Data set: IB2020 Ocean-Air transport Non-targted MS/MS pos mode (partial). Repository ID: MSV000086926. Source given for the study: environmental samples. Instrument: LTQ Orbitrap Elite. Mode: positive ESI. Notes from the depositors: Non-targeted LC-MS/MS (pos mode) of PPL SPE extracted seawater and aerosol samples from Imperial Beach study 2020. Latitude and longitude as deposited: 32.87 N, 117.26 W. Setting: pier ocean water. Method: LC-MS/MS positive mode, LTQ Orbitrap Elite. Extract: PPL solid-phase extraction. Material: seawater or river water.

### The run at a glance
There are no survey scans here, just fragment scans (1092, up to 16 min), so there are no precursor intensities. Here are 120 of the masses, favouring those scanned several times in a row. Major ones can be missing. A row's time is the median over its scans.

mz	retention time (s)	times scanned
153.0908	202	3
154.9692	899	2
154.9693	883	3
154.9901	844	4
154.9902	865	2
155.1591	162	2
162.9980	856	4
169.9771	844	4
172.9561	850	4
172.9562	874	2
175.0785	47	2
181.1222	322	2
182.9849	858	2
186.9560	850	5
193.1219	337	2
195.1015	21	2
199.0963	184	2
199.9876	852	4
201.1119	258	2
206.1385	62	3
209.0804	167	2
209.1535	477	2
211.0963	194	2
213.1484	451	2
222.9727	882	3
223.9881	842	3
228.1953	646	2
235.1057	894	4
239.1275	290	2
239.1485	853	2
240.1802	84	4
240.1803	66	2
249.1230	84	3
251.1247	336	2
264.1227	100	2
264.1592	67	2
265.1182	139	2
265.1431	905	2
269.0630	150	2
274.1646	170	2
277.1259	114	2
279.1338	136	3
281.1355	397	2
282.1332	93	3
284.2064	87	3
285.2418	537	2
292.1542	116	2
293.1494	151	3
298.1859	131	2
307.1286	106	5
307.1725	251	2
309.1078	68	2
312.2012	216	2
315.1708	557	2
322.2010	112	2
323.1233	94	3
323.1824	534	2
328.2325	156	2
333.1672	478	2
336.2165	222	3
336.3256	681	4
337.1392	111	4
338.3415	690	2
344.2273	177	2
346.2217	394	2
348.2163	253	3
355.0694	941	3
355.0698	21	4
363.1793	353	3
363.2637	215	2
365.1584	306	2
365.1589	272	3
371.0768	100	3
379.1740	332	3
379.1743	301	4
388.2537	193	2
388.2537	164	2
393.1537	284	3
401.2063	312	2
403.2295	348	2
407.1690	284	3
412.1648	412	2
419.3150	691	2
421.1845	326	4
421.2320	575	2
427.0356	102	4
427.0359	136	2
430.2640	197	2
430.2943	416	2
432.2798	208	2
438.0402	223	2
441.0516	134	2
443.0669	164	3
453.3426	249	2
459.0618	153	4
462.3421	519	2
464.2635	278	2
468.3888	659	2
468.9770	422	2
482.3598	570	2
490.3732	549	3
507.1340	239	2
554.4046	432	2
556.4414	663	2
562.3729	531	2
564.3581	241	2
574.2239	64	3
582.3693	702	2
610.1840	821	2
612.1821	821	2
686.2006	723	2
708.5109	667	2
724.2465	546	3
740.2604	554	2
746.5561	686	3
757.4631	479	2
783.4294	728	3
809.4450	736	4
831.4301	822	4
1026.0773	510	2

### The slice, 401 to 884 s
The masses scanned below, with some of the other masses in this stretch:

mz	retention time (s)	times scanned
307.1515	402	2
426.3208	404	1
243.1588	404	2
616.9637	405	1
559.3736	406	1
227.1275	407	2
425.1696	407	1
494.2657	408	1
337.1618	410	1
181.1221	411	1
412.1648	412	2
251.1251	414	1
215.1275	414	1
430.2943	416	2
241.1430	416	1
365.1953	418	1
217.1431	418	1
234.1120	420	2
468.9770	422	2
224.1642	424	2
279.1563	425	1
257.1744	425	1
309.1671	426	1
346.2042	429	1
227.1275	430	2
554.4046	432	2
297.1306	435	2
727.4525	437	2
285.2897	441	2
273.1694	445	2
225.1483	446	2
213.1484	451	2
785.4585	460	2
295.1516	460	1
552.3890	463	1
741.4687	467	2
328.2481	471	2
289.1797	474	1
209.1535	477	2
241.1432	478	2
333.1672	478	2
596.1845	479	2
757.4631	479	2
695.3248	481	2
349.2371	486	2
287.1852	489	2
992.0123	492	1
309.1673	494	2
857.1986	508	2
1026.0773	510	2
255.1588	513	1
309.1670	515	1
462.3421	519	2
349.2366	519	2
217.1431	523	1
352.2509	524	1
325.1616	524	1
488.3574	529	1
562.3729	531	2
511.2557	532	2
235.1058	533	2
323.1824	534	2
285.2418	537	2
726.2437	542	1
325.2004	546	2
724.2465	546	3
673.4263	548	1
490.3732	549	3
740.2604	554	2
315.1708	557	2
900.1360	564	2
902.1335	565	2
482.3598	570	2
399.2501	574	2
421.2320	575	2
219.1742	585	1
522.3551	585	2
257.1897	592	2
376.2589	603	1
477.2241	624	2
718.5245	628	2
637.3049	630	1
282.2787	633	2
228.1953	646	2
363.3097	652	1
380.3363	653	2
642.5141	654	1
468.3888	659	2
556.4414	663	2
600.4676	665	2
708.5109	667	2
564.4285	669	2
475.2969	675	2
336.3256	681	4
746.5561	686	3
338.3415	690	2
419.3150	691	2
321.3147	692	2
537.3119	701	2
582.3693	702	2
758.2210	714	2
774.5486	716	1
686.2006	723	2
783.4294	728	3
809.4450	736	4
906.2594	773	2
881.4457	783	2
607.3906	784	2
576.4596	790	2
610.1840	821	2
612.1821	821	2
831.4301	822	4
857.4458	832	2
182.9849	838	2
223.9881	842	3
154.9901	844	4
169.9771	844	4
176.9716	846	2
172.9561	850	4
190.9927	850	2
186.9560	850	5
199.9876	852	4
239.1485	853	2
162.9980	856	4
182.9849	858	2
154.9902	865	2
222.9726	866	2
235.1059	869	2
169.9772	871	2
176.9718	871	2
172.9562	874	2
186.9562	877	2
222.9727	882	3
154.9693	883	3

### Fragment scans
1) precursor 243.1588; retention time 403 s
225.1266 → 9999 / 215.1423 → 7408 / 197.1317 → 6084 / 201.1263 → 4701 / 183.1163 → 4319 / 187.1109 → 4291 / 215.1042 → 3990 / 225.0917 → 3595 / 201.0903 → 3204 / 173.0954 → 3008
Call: The ion is C13H23O4+. Another ion of the same compound would help confirm this.

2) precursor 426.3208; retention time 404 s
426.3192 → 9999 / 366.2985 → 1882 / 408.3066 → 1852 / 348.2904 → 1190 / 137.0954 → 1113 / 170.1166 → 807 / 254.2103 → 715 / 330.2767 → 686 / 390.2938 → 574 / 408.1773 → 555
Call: The ion is C24H44NO5+. Confidence 0.99.
Peaks:
- 137.0954 = C9H13O+
- 170.1166 = C9H16NO2+
- 254.2103 = C15H28NO2+ (C9H16O3 lost)
- 330.2767 = C22H36NO+
- 366.2985 = C22H40NO3+ (C2H4O2 lost)
- 426.3192 = C24H44NO5+ precursor

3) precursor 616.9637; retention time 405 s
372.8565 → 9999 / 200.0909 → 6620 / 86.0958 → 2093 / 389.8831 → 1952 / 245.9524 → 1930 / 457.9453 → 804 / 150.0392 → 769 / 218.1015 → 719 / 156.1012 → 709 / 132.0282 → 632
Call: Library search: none. No formula scored well. Small ions: 156.1012 C8H14NO2+, 86.0958 C5H12N+.

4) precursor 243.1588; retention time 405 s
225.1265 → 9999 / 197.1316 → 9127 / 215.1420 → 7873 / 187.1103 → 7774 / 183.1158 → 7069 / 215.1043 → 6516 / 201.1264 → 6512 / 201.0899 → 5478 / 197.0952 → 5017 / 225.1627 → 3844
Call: The ion is C13H23O4+. Another ion of the same compound would help confirm this.

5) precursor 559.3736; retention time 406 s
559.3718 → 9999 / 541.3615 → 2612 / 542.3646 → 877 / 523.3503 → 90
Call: Ion formula probably C32H51N2O6+. Confidence 0.57.
Peaks:
- 541.3615 = C32H49N2O5+ (H2O lost)
- 559.3718 = C32H51N2O6+ precursor
Ranked candidates for C32H50N2O6 [M+H]+:
- CC1CC(C)CC(C)C(O)C(C#N)=CC=CCC(C2CCCC2C(=O)N2CCOCC2)OC(=O)CC(O)C(C)C1: 0.12
- CC1(C)CC(C(CC(=O)O)NC(=O)CON=C2C=C3CCC4C(CCC5(C)C4CCC5(C)O)C3(C)CC2)CCO1: 0.04
- not listed: 0.84

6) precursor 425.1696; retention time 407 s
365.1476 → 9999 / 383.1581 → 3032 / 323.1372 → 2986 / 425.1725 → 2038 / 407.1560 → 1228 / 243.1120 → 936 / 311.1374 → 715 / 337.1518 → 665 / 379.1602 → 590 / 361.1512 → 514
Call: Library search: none. No formula scored well. Losses from the precursor: C2H2O to 383.1581, C2H4O2 to 365.1476.

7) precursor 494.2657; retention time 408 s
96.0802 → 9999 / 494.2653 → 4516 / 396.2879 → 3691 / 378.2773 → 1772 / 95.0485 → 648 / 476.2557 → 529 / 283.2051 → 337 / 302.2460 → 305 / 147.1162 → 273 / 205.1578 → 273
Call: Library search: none. No formula scored well. Losses from the precursor: H3PO4 to 396.2879. Small ions: 96.0802 C6H10N+, 95.0485 C6H7O+.

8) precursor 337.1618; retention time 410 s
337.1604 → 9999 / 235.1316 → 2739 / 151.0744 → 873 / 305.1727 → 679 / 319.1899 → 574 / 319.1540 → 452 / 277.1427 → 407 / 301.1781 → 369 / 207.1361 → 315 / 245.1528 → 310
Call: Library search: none. No formula scored well.

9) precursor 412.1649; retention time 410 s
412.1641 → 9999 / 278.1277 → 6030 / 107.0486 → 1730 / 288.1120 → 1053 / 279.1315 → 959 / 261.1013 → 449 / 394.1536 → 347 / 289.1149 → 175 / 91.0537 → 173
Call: Neutral formula C25H21N3O3 ([M+H]+); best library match Coelenteramide, SMILES O=C(Cc1ccc(O)cc1)Nc1ncc(-c2ccc(O)cc2)nc1Cc1ccccc1.
Peaks:
- 91.0537 = C7H7+ benzyl/tropylium
- 107.0486 = C7H7O+ hydroxybenzyl
- 261.1013 = C17H13N2O+ from *c1ncc(-c2ccc(O)cc2)nc1Cc1ccccc1
- 278.1277 = C17H16N3O+ from *Nc1ncc(-c2ccc(O)cc2)nc1Cc1ccccc1
- 288.1120 = C18H14N3O+ (C7H8O2 lost)
- 394.1536 = C25H20N3O2+ (H2O lost)
- 412.1641 = C25H22N3O3+ precursor

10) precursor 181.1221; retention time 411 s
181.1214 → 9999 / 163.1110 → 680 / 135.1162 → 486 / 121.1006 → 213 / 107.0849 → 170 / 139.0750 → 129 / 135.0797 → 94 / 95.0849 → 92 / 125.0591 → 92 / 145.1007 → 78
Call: Tentative: Dihydroactinidiolide (C11H16O2, [M+H]+), CC1(C)CCCC2(C)OC(=O)C=C12, or a close isomer.
Peaks:
- 95.0849 = C7H11+ (C4H6O2 lost)
- 107.0849 = C8H11+ (C3H6O2 lost)
- 121.1006 = C9H13+ (C2H4O2 lost)
- 125.0591 = C7H9O2+ (C4H8 lost)
- 135.1162 = C10H15+ (CH2O2 lost)
- 139.0750 = C8H11O2+ (C3H6 lost)
- 145.1007 = C11H13+ (2 H2O lost)
- 163.1110 = C11H15O+ (H2O lost)
- 181.1214 = C11H17O2+ precursor

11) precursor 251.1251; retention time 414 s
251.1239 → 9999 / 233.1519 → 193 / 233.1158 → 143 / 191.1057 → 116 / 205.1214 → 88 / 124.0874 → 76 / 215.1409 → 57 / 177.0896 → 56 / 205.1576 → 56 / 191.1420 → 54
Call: The ion is C12H20NaO4+. This scan alone may not settle the call.

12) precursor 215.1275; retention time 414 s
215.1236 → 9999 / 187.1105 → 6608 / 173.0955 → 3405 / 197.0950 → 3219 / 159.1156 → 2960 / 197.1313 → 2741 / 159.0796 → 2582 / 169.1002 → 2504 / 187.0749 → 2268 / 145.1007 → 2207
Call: The ion is C11H19O4+. May be an in-source fragment.

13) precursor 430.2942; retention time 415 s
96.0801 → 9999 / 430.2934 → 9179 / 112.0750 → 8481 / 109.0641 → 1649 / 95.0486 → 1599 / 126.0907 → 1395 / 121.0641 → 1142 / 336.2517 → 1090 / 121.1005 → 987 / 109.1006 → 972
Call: The ion is C26H40NO4+. Confidence 1.00.
Peaks:
- 95.0486 = C6H7O+
- 96.0801 = C6H10N+
- 109.0641 = C7H9O+
- 109.1006 = C8H13+
- 112.0750 = C6H10NO+
- 121.0641 = C8H9O+
- 121.1005 = C9H13+
- 126.0907 = C7H12NO+
- 336.2517 = C20H34NO3+ (C6H6O lost)
- 430.2934 = C26H40NO4+ precursor

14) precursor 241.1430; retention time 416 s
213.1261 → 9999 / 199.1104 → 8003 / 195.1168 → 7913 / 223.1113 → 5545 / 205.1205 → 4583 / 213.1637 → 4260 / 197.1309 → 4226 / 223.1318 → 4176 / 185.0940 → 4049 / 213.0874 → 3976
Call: Ion formula probably C13H21O4+. This scan alone may not settle the call.

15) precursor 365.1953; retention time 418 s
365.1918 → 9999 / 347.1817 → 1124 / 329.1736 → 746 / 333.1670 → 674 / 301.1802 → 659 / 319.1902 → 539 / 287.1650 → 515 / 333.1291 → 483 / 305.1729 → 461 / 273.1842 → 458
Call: Ion C20H29O6+, likely [M+H]+ of C20H28O6; structure open. Confidence 0.84.
Peaks:
- 273.1842 = C18H25O2+ (C2H4O4 lost)
- 305.1729 = C18H25O4+ (C2H4O2 lost)
- 329.1736 = C20H25O4+ (2 H2O lost)
- 333.1670 = C19H25O5+ (CH4O lost)
- 365.1918 = C20H29O6+ precursor
Ranked candidates for C20H28O6 [M+H]+:
- Amarolide, CC1CC(O)C(=O)C2(C)C1CC1OC(=O)CC3C(C)C(=O)C(O)C2C13C: 0.24
- not listed: 0.76

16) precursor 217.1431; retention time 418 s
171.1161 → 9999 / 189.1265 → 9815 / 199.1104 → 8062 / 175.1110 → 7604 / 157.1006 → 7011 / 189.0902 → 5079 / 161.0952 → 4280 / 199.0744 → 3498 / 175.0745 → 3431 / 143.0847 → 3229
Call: Ion C11H21O4+, likely [M+H]+ of C11H20O4; structure open.

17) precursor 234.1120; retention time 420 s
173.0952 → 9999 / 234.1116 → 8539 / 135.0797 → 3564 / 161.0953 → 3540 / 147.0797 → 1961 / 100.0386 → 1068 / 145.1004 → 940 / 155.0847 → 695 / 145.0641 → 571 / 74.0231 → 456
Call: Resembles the [M+H]+ spectrum of Metaxalone (Cc1cc(C)cc(OCC2CNC(=O)O2)c1, m/z 222.1125); the precursor differs by +C. 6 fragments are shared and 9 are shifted. Formula C13H15NO3, [M+H]+. The scaffold is a hypothesis.
Peaks:
- 74.0231 = C2H4NO2+ (C11H12O lost)
- 100.0386 = C4H6NO2+ (C9H10O lost)
- 135.0797 = C9H11O+ (C4H5NO2 lost)
- 145.0641 = C10H9O+ (C3H7NO2 lost)
- 145.1004 = C11H13+ (C2H3NO3 lost)
- 147.0797 = C10H11O+ (C3H5NO2 lost)
- 155.0847 = C12H11+ (CH5NO3 lost)
- 161.0953 = C11H13O+ (C2H3NO2 lost)
- 173.0952 = C12H13O+ (CH3NO2 lost)
- 234.1116 = C13H16NO3+ precursor

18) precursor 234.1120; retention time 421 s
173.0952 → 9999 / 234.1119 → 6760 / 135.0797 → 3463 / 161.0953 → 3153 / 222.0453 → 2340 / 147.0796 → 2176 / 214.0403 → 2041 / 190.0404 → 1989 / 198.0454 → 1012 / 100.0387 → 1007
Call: Ion C13H16NO3+, likely [M+H]+ of C13H15NO3; structure open. Confidence 0.87. Likely class: Phenol ethers.
Peaks:
- 100.0387 = C4H6NO2+ (C9H10O lost)
- 135.0797 = C9H11O+ (C4H5NO2 lost)
- 147.0796 = C10H11O+ (C3H5NO2 lost)
- 161.0953 = C11H13O+ (C2H3NO2 lost)
- 173.0952 = C12H13O+ (CH3NO2 lost)
- 234.1119 = C13H16NO3+ precursor

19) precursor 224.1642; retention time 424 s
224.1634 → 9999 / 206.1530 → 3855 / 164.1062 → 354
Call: Ion C13H22NO2+, likely [M+H]+ of C13H21NO2; structure open. Confidence 0.87.
Peaks:
- 164.1062 = C10H14NO+ (C3H8O lost)
- 206.1530 = C13H20NO+ (H2O lost)
- 224.1634 = C13H22NO2+ precursor

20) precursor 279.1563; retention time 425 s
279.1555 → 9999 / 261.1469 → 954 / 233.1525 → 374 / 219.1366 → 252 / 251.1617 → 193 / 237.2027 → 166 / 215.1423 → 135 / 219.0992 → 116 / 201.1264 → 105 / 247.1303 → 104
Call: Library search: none. No formula scored well. Losses from the precursor: CO to 251.1617, CH4O to 247.1303.

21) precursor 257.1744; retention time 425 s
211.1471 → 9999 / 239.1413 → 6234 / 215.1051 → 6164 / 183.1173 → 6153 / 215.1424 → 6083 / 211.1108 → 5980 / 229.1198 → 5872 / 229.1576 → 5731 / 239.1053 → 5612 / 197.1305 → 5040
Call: Ion formula probably C14H25O4+. This spectrum alone may not be enough to confirm it.

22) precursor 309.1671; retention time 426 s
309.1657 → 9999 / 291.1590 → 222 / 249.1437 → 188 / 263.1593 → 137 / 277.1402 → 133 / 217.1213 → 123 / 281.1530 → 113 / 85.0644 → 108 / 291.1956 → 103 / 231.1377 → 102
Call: Ion formula probably C15H26NaO5+. Confidence 0.81.
Peaks:
- 85.0644 = C5H9O+
- 217.1213 = C14H17O2+
- 231.1377 = C15H19O2+
- 277.1402 = C14H22NaO4+ (CH4O lost)
- 309.1657 = C15H26NaO5+ precursor

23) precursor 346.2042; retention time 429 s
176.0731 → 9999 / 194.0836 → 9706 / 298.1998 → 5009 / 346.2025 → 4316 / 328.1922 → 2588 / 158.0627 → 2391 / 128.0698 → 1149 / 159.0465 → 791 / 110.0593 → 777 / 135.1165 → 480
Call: Ion formula probably C17H32NO4S+. Confidence 0.87.
Peaks:
- 110.0593 = C6H8NO+
- 128.0698 = C6H10NO2+
- 135.1165 = C10H15+
- 158.0627 = C7H12NOS+ (C10H20O3 lost)
- 159.0465 = C7H11O2S+ (C10H21NO2 lost)
- 176.0731 = C7H14NO2S+ (C10H18O2 lost)
- 194.0836 = C7H16NO3S+ (C10H16O lost)
- 298.1998 = C16H28NO4+ (CH4S lost)
- 328.1922 = C17H30NO3S+ (H2O lost)
- 346.2025 = C17H32NO4S+ precursor

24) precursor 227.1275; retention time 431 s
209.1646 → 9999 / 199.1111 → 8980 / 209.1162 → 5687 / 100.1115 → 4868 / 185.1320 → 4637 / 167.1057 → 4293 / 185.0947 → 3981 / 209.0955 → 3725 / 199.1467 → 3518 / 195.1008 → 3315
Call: The ion is C12H19O4+. This scan alone may not settle the call.

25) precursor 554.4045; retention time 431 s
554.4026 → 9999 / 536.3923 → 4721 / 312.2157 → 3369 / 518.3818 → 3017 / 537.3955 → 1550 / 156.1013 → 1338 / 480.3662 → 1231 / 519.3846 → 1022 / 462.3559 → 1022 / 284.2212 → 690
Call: Ion C31H56NO7+, likely [M+H]+ of C31H55NO7; structure open. Confidence 0.75.
Peaks:
- 156.1013 = C8H14NO2+
- 284.2212 = C16H30NO3+
- 312.2157 = C17H30NO4+
- 462.3559 = C28H48NO4+ (C3H8O3 lost)
- 480.3662 = C28H50NO5+ (C3H6O2 lost)
- 518.3818 = C31H52NO5+ (2 H2O lost)
- 536.3923 = C31H54NO6+ (H2O lost)
- 554.4026 = C31H56NO7+ precursor

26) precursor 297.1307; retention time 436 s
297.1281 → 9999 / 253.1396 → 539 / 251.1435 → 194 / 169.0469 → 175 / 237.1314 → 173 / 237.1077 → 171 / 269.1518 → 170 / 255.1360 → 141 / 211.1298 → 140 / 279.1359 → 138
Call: Ion formula probably C13H22NaO6+.

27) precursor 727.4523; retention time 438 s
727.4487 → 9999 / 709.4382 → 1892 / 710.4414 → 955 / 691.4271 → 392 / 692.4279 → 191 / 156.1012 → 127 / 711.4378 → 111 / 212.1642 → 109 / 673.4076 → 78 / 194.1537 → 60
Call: Ion C41H63N2O9+, likely [M+H]+ of C41H62N2O9; structure open. Confidence 0.76.
Peaks:
- 156.1012 = C8H14NO2+
- 212.1642 = C12H22NO2+
- 691.4271 = C41H59N2O7+ (2 H2O lost)
- 709.4382 = C41H61N2O8+ (H2O lost)
- 727.4487 = C41H63N2O9+ precursor

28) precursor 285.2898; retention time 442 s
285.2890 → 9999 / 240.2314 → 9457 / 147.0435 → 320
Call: Tentatively N-[3-(Dimethylamino)propyl]dodecanamide, CCCCCCCCCCCC(=O)NCCCN(C)C or a related isomer (C17H36N2O, [M+H]+). Confidence 0.66.
Peaks:
- 240.2314 = C15H30NO+ (C2H7N lost)
- 285.2890 = C17H37N2O+ precursor

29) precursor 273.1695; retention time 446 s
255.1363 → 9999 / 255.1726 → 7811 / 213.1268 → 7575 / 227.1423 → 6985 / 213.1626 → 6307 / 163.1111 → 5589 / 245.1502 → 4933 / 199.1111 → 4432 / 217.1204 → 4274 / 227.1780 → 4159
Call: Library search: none. No formula scored well.

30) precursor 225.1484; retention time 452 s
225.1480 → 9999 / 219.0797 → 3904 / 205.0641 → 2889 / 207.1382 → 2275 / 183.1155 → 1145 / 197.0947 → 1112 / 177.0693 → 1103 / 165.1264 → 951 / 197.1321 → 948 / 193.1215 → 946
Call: Ion C13H21O3+, likely [M+H]+ of C13H20O3; structure open.

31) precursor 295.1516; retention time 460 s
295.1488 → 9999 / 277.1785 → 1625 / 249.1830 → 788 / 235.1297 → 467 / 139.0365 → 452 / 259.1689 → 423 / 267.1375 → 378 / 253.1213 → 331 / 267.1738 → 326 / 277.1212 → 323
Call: Ion formula probably C14H24NaO5+. This spectrum alone may not be enough to confirm it.

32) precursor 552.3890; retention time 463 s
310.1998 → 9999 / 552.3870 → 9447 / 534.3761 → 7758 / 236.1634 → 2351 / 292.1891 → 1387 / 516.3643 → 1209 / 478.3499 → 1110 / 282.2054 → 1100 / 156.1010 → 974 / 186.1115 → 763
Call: Ion formula probably C31H54NO7+. Confidence 0.84.
Peaks:
- 156.1010 = C8H14NO2+
- 186.1115 = C9H16NO3+
- 236.1634 = C14H22NO2+
- 282.2054 = C16H28NO3+
- 292.1891 = C17H26NO3+
- 310.1998 = C17H28NO4+
- 478.3499 = C28H48NO5+ (C3H6O2 lost)
- 516.3643 = C31H50NO5+ (2 H2O lost)
- 534.3761 = C31H52NO6+ (H2O lost)
- 552.3870 = C31H54NO7+ precursor

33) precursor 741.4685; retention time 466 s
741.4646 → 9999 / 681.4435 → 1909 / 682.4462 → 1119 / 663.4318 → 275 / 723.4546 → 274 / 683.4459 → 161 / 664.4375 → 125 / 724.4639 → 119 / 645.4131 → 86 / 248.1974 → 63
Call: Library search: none. No formula scored well. Losses from the precursor: H2O to 723.4546, C2H4O2 to 681.4435.

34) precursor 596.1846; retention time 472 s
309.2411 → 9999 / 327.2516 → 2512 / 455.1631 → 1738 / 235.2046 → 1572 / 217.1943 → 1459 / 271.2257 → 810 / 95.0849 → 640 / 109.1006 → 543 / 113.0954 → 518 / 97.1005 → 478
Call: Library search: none. No formula scored well. Losses from the precursor: C2H8NO4P to 455.1631. Small ions: 113.0954 C7H13O+, 109.1006 C8H13+, 95.0849 C7H11+.

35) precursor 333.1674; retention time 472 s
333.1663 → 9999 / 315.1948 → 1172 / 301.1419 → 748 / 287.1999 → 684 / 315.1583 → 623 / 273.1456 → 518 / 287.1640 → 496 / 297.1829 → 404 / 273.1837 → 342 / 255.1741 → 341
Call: Likely calcium adduct ion: CaC17H29N2S+. Confidence 0.53.

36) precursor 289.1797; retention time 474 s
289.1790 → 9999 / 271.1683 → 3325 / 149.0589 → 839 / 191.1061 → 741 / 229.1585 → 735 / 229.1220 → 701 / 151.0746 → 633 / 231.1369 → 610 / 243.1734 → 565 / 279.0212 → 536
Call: The ion is C18H25O3+. Confidence 0.99.
Peaks:
- 149.0589 = C9H9O2+ (C9H16O lost)
- 151.0746 = C9H11O2+ (C9H14O lost)
- 191.1061 = C12H15O2+ (C6H10O lost)
- 229.1220 = C15H17O2+ (C3H8O lost)
- 229.1585 = C16H21O+ (C2H4O2 lost)
- 231.1369 = C15H19O2+ (C3H6O lost)
- 243.1734 = C17H23O+ (CH2O2 lost)
- 271.1683 = C18H23O2+ (H2O lost)
- 289.1790 = C18H25O3+ precursor

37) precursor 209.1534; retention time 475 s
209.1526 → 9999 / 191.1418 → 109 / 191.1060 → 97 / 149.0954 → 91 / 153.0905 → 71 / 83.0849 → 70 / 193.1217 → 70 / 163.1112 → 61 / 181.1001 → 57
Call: The ion is C13H21O2+. Confidence 0.99.
Peaks:
- 83.0849 = C6H11+ (C7H10O2 lost)
- 149.0954 = C10H13O+ (C3H8O lost)
- 153.0905 = C9H13O2+ (C4H8 lost)
- 163.1112 = C11H15O+ (C2H6O lost)
- 191.1418 = C13H19O+ (H2O lost)
- 193.1217 = C12H17O2+ (CH4 lost)
- 209.1526 = C13H21O2+ precursor

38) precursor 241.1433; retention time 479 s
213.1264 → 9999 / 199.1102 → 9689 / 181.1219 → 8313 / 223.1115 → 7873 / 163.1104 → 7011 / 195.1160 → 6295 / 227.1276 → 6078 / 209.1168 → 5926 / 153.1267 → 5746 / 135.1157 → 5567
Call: The ion is C13H21O4+. This scan alone may not settle the call.

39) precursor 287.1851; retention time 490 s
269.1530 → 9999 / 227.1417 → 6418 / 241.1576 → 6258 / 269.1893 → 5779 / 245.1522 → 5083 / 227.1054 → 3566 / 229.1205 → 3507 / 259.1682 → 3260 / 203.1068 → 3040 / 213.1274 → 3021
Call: The ion is C15H27O5+. This scan alone may not settle the call.

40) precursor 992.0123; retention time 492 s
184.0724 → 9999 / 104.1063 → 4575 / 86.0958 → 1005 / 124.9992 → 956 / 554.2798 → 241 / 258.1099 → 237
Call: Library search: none. No formula scored well. Small ions: 104.1063 C5H14NO+, 86.0958 C5H12N+. Often a marker: 104.1063 (choline); isomers are possible.

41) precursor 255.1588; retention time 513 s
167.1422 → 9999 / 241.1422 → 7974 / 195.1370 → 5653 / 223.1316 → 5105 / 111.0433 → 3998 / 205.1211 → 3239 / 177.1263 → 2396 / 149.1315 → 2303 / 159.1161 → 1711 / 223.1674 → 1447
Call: Ion C14H23O4+, likely [M+H]+ of C14H22O4; structure open. Confidence 0.78.
Peaks:
- 111.0433 = C6H7O2+ (C8H16O2 lost)
- 149.1315 = C11H17+ (C3H6O4 lost)
- 159.1161 = C12H15+
- 167.1422 = C11H19O+ (C3H4O3 lost)
- 177.1263 = C12H17O+ (C2H6O3 lost)
- 195.1370 = C12H19O2+ (C2H4O2 lost)
- 205.1211 = C13H17O2+
- 223.1316 = C13H19O3+ (CH4O lost)
- 241.1422 = C13H21O4+ (CH2 lost)

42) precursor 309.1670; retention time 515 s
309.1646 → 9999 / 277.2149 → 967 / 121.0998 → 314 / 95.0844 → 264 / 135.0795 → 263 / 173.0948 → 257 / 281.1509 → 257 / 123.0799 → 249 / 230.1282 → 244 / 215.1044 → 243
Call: Ion formula probably C15H26NaO5+. This spectrum alone may not be enough to confirm it. Confidence 0.55.
Peaks:
- 95.0844 = C7H11+
- 121.0998 = C9H13+ (C6H13NaO5 lost)
- 123.0799 = C8H11O+ (C7H15NaO4 lost)
- 135.0795 = C9H11O+
- 173.0948 = C12H13O+
- 309.1646 = C15H26NaO5+ precursor

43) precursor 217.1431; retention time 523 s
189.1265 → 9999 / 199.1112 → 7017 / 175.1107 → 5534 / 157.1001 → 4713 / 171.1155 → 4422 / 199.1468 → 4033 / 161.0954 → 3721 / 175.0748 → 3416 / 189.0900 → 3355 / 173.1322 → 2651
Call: Ion C11H21O4+, likely [M+H]+ of C11H20O4; structure open.

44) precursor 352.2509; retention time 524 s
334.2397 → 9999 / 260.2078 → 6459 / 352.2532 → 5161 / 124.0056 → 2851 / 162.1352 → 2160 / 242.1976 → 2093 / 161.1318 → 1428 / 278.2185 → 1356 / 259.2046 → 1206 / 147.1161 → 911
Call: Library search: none. No formula scored well. Losses from the precursor: H2O to 334.2397. Small ions: 161.1318 C12H17+, 147.1161 C11H15+.

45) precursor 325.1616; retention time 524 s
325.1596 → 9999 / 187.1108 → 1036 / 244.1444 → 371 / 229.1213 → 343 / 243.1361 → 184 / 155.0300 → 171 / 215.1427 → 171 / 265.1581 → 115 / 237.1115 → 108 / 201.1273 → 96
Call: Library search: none. No formula scored well.

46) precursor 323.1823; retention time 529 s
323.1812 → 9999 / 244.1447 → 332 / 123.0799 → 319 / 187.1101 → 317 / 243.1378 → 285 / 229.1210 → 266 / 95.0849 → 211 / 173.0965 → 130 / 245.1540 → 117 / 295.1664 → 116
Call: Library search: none. No formula scored well. Small ions: 123.0799 C8H11O+, 95.0849 C7H11+.

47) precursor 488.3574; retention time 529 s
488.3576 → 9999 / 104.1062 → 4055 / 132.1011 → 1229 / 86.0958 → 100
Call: Likely CCCCCCC=CCCCCCCCC(=O)OCC(O)COC(OCC[N+](C)(C)C)C(=O)[O-] or a close isomer (C26H49NO7, [M+H]+). Confidence 0.77.
Peaks:
- 104.1062 = C5H14NO+
- 132.1011 = C6H14NO2+
- 488.3576 = C26H50NO7+ precursor

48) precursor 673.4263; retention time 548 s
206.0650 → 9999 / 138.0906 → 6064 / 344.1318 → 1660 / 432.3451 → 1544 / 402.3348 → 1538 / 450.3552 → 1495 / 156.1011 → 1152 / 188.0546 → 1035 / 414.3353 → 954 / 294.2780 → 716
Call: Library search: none. No formula scored well. Small ions: 156.1011 C8H14NO2+, 138.0906 C8H12NO+.

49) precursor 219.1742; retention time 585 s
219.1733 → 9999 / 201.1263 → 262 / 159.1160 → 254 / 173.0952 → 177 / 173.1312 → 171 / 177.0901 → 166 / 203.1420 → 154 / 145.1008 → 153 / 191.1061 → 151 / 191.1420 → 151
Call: The ion is C15H23O+. Confidence 1.00.
Peaks:
- 145.1008 = C11H13+ (C4H10O lost)
- 159.1160 = C12H15+ (C3H8O lost)
- 173.1312 = C13H17+ (C2H6O lost)
- 191.1420 = C13H19O+ (C2H4 lost)
- 203.1420 = C14H19O+ (CH4 lost)
- 219.1733 = C15H23O+ precursor

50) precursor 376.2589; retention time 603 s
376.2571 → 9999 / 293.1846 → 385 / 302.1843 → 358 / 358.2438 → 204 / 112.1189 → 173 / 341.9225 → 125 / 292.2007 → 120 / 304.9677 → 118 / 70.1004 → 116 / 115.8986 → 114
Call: Tentatively CC(C)(C)C(=O)Nc1cc(NC(=O)C(C)(C)C)cc(NC(=O)C(C)(C)C)c1 (C21H33N3O3, [M+H]+).

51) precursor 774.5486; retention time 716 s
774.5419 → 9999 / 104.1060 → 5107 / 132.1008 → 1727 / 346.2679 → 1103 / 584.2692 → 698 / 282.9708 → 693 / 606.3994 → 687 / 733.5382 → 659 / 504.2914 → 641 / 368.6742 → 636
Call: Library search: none. No formula scored well. Small ions: 104.1060 C5H14NO+. Often a marker: 104.1060 (choline); isomers are possible.

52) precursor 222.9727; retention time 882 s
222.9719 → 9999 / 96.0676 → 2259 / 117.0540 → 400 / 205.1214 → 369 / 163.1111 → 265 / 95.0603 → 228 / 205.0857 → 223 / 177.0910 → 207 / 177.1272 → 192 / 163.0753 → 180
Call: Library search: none. No formula scored well.

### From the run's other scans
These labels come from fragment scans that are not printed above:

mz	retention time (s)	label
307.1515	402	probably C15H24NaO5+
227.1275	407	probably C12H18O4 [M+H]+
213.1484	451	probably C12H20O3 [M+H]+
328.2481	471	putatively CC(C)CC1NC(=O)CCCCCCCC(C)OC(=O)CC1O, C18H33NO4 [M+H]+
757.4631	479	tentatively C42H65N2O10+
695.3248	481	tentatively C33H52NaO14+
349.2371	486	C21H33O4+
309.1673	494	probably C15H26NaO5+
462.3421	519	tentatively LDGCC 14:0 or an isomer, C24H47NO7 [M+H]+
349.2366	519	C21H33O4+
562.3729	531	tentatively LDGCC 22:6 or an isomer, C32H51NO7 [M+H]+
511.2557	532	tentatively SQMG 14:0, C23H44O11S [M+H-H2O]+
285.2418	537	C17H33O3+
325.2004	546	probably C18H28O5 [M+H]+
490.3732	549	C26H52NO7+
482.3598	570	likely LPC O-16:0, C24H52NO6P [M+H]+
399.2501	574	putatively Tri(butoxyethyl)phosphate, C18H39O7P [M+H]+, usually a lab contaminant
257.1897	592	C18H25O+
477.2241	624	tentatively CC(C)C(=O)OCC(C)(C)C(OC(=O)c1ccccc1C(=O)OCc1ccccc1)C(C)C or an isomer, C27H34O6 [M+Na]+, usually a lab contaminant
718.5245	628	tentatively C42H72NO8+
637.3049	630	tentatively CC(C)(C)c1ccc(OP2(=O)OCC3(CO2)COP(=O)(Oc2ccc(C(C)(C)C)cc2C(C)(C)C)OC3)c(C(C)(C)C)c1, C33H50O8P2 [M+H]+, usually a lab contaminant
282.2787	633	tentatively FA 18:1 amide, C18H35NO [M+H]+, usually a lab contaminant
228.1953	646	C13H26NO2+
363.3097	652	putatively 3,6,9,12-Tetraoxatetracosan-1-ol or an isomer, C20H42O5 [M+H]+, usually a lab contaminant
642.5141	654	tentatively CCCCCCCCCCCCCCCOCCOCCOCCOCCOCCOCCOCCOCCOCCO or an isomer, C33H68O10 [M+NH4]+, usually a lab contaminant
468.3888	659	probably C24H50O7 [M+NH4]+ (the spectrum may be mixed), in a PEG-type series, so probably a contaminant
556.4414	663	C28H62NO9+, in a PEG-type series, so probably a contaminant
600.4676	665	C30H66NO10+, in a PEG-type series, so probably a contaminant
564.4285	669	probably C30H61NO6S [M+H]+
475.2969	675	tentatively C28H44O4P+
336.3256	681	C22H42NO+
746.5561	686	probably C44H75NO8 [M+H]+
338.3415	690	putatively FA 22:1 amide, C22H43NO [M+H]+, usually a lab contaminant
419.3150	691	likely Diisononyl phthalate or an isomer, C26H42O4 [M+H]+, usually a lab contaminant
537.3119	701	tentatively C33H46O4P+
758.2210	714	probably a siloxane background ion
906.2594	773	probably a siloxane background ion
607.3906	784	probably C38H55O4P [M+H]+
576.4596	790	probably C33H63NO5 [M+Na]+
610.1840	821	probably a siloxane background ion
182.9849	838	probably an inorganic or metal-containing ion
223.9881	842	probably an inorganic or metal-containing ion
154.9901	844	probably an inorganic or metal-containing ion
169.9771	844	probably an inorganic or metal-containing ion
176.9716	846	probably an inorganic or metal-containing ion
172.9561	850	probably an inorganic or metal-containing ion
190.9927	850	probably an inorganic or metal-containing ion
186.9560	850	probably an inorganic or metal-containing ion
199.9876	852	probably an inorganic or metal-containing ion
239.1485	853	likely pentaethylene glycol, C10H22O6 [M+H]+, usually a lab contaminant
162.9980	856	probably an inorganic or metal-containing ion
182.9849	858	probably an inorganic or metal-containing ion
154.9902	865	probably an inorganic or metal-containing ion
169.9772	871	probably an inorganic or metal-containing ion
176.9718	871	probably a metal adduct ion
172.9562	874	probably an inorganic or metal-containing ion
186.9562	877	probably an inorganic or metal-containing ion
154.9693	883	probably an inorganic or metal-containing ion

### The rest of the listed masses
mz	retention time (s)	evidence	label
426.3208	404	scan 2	C24H44NO5+
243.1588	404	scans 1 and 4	probably C13H23O4+
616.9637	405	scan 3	no label
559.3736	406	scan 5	tentatively C32H51N2O6+
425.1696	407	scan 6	no label
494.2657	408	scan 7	no label
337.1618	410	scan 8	no label
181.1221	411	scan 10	tentatively Dihydroactinidiolide or an isomer, C11H16O2 [M+H]+
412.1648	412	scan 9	putatively Coelenteramide, C25H21N3O3 [M+H]+
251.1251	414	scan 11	probably C12H20NaO4+
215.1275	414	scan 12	probably C11H19O4+
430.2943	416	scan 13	C26H40NO4+
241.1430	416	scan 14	tentatively C13H21O4+
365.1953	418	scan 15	probably C20H28O6 [M+H]+
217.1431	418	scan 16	probably C11H20O4 [M+H]+
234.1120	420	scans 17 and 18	probably C13H15NO3 [M+H]+
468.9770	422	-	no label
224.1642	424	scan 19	probably C13H21NO2 [M+H]+
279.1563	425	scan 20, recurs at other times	no label (perhaps background, or a peak's tail)
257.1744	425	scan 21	tentatively C14H25O4+
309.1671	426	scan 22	tentatively C15H26NaO5+
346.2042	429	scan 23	tentatively C17H32NO4S+
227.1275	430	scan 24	probably C12H19O4+
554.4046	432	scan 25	probably C31H55NO7 [M+H]+
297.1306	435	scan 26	tentatively C13H22NaO6+
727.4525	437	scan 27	probably C41H62N2O9 [M+H]+
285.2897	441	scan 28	tentatively N-[3-(Dimethylamino)propyl]dodecanamide or an isomer, C17H36N2O [M+H]+, usually a lab contaminant
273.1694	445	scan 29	no label
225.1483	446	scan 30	probably C13H20O3 [M+H]+
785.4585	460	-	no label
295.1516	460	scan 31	tentatively C14H24NaO5+
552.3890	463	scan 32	tentatively C31H54NO7+
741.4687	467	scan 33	no label
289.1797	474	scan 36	C18H25O3+
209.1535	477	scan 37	C13H21O2+
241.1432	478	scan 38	probably C13H21O4+
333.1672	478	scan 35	probably a calcium adduct ion
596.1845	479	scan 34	no label
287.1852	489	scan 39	probably C15H27O5+
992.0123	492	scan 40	no label
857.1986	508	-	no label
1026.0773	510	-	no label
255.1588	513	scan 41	probably C14H22O4 [M+H]+
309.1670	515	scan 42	tentatively C15H26NaO5+
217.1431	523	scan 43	probably C11H20O4 [M+H]+
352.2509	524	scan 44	no label
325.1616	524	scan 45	no label
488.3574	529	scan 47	likely CCCCCCC=CCCCCCCCC(=O)OCC(O)COC(OCC[N+](C)(C)C)C(=O)[O-] or an isomer, C26H49NO7 [M+H]+
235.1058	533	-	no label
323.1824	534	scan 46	no label
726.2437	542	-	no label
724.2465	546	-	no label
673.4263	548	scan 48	no label
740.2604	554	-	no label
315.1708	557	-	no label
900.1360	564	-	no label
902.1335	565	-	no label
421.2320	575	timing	probably [M+Na]+ of the molecule that gives 399.2501 (putatively Tri(butoxyethyl)phosphate), usually a lab contaminant
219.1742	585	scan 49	C15H23O+
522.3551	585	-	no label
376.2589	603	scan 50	tentatively CC(C)(C)C(=O)Nc1cc(NC(=O)C(C)(C)C)cc(NC(=O)C(C)(C)C)c1, C21H33N3O3 [M+H]+, usually a lab contaminant
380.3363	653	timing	probably [M+NH4]+ of the molecule that gives 363.3097 (putatively 3,6,9,12-Tetraoxatetracosan-1-ol or an isomer), usually a lab contaminant
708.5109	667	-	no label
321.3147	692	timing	probably [M+H-NH3]+ of the molecule that gives 338.3415 (putatively FA 22:1 amide), usually a lab contaminant
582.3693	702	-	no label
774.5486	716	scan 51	no label
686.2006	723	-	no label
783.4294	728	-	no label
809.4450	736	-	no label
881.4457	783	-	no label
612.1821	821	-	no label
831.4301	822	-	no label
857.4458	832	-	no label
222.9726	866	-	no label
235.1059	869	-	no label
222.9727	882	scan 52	no label

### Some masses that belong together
- At 574 s, 2 masses probably come from one molecule, putatively Tri(butoxyethyl)phosphate (C18H39O7P), usually a lab contaminant: 399.2501 [M+H]+ and 421.2320 [M+Na]+.
- At 652 s, 2 masses probably come from one molecule, putatively 3,6,9,12-Tetraoxatetracosan-1-ol or an isomer (C20H42O5), usually a lab contaminant: 363.3097 [M+H]+ and 380.3363 [M+NH4]+.
- At 690 s, 2 masses probably come from one molecule, putatively FA 22:1 amide (C22H43NO), usually a lab contaminant: 338.3415 [M+H]+ and 321.3147 [M+H-NH3]+.